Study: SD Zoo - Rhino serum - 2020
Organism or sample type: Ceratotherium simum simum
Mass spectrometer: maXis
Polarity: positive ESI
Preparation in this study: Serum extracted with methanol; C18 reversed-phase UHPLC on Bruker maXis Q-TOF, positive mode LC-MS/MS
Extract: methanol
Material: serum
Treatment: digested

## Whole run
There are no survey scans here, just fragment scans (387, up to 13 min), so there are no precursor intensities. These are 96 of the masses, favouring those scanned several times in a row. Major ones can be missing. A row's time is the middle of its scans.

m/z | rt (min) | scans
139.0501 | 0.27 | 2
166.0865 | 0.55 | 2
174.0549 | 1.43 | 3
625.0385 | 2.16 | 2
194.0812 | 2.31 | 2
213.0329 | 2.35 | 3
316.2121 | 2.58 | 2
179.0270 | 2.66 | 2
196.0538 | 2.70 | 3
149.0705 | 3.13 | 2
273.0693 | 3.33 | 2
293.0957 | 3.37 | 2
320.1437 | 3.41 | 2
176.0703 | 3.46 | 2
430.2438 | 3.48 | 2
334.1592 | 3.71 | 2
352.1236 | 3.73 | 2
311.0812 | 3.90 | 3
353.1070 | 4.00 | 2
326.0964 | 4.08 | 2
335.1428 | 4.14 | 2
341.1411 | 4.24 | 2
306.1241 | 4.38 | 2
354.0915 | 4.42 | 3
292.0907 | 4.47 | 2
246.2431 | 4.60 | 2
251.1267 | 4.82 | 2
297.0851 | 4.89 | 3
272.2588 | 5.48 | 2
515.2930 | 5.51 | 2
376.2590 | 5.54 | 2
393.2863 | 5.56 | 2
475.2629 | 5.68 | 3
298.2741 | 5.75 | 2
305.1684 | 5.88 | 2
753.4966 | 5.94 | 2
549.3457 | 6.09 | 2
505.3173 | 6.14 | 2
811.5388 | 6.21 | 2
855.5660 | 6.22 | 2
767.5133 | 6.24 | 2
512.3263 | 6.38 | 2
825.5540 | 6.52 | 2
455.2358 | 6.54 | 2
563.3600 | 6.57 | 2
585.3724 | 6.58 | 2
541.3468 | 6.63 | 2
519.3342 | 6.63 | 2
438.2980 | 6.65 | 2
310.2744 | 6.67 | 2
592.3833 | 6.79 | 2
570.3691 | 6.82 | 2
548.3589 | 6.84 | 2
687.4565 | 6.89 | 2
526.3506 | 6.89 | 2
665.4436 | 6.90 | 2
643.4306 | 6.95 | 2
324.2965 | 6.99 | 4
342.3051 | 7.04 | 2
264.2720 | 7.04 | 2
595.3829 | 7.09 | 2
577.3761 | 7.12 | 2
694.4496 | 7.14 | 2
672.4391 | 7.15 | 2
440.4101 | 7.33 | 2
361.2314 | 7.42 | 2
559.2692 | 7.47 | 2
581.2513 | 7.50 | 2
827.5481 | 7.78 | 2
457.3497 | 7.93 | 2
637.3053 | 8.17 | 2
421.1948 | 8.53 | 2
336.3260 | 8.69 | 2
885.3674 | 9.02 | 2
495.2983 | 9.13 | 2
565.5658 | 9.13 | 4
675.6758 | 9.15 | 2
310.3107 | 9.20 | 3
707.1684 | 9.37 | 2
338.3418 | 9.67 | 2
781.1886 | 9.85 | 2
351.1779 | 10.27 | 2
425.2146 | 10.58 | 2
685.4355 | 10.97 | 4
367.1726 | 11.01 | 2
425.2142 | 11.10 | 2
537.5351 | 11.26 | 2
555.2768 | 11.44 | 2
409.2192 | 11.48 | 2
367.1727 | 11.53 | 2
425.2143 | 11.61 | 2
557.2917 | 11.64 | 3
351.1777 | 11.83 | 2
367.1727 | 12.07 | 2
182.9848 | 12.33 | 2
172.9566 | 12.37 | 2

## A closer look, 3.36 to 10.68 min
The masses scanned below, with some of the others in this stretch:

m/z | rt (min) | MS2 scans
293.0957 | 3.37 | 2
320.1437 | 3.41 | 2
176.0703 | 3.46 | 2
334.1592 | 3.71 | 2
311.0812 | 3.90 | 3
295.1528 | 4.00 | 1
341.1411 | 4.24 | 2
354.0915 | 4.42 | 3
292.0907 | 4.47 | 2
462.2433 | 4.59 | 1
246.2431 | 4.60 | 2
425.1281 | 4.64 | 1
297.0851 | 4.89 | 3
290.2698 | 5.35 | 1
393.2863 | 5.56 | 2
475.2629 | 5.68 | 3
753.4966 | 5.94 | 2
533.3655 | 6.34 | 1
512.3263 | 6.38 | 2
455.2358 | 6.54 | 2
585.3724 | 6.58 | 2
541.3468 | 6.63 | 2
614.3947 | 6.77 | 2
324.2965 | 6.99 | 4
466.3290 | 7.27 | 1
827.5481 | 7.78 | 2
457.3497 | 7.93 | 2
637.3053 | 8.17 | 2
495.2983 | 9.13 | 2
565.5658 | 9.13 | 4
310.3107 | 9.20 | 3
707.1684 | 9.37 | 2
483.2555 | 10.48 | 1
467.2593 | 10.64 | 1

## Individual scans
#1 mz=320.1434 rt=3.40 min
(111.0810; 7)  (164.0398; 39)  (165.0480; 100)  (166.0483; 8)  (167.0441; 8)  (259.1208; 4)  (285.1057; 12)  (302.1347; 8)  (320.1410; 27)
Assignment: Precursor loses H2O + NH3 to 285.1057. Ranked ion formulas (unconfirmed): C16H22N3O2S+ 0.36. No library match.

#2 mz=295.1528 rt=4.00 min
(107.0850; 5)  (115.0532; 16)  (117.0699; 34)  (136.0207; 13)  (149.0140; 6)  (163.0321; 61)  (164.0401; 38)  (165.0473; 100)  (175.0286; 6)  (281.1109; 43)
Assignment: Low-mass fragments fit 117.0699 C9H9+, 115.0532 C9H7+. No formula scored well. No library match.

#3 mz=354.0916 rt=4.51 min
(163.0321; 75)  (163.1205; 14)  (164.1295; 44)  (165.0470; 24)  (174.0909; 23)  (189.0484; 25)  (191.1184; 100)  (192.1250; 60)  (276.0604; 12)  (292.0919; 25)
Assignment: Best ion formula, uncertain: C18H16N3O3S+. A better scan would help confirm this.

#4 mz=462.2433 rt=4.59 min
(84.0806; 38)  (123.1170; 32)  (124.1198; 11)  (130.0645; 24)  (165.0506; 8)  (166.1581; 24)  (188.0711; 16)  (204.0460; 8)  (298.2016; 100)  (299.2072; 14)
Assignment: Low-mass fragments fit 166.1581 C11H20N+, 130.0645 C9H8N+, 123.1170 C9H15+, 84.0806 C5H10N+. No formula scored well. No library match.

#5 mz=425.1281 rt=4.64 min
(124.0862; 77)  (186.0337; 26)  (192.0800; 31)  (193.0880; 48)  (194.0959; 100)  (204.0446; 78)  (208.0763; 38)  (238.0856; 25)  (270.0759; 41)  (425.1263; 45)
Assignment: Best ion formula, uncertain: C21H21N4O4S+. (p = 0.54).
Assigned peaks:
- 124.0862 C6H10N3+
- 270.0759 C15H12NO4+
- 425.1263 precursor

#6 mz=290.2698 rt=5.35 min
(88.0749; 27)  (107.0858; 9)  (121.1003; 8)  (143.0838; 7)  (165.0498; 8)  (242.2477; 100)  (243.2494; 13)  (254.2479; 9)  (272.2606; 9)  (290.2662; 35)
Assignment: Best ion formula, uncertain: C16H36NO3+. Another ion of the same compound would help confirm this. (p = 0.53).
Assigned peaks:
- 88.0749 C4H10NO+
- 107.0858 C8H11+
- 121.1003 C9H13+
- 242.2477 C15H32NO+ (loss of CH4O2)
- 254.2479 C16H32NO+ (loss of 2 H2O)
- 290.2662 precursor

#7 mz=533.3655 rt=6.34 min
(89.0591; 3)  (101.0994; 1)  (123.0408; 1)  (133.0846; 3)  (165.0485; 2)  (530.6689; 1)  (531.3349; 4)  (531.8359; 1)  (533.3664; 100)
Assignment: Best ion formula, uncertain: C26H54NaO9+.

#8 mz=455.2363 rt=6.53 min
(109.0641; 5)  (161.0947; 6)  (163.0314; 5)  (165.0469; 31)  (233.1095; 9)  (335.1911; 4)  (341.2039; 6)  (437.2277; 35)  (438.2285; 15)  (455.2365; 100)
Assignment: No formula scored well. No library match.

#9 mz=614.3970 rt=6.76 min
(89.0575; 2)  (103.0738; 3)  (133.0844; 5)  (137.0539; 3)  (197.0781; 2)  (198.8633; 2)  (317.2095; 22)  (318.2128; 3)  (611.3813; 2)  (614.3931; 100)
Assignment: Best ion formula, uncertain: C38H52N3O4+. A better scan would help confirm this. (p = 0.74).
Assigned peaks:
- 317.2095 C20H29O3+
- 614.3931 precursor

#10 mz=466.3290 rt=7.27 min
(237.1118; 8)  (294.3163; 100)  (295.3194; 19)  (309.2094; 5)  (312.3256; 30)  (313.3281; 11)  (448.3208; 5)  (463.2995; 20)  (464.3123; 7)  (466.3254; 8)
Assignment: Best ion formula, uncertain: C23H49NO6P+. The call may need more than this one scan.

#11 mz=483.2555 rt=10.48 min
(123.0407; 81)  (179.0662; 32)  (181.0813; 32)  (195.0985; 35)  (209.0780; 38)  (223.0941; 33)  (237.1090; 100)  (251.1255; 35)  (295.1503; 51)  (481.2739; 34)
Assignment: No formula scored well. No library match.

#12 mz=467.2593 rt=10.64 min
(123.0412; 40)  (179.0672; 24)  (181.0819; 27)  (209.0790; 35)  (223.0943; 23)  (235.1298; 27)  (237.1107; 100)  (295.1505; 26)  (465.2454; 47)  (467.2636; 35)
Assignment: No formula scored well. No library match.

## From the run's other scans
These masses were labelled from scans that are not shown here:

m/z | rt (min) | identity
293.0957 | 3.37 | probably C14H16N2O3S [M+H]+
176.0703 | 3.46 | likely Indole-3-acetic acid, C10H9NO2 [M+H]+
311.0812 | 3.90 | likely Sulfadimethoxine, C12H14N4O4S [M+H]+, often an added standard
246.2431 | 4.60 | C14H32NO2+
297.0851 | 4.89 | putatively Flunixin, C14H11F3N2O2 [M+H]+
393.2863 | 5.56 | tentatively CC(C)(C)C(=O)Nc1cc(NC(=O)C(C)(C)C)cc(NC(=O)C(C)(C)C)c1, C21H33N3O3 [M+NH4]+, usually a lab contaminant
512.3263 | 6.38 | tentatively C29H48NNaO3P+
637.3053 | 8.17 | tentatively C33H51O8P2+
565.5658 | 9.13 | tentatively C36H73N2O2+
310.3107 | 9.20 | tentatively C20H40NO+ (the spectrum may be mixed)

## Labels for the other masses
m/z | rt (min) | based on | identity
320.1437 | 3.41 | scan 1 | unassigned
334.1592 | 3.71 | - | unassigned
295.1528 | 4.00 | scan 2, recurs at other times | unassigned (perhaps background, or a peak's tail)
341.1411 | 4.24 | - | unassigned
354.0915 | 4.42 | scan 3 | tentatively C18H16N3O3S+
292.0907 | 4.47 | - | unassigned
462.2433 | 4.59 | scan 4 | unassigned
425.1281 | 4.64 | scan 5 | tentatively C21H21N4O4S+
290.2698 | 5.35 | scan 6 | tentatively C16H36NO3+
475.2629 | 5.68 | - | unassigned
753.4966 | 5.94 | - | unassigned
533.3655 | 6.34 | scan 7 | tentatively C26H54NaO9+
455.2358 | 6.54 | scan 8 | unassigned
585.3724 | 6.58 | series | likely an ethoxylated polymer, one of a series 44.026 Da apart in neutral mass
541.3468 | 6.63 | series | likely an ethoxylated polymer, one of a series 44.026 Da apart in neutral mass
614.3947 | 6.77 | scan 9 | tentatively C38H52N3O4+
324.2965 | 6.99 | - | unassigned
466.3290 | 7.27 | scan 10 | tentatively C23H49NO6P+
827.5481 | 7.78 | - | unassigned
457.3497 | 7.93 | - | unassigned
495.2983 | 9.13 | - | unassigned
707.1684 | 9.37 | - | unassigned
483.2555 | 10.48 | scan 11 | unassigned
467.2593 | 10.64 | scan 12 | unassigned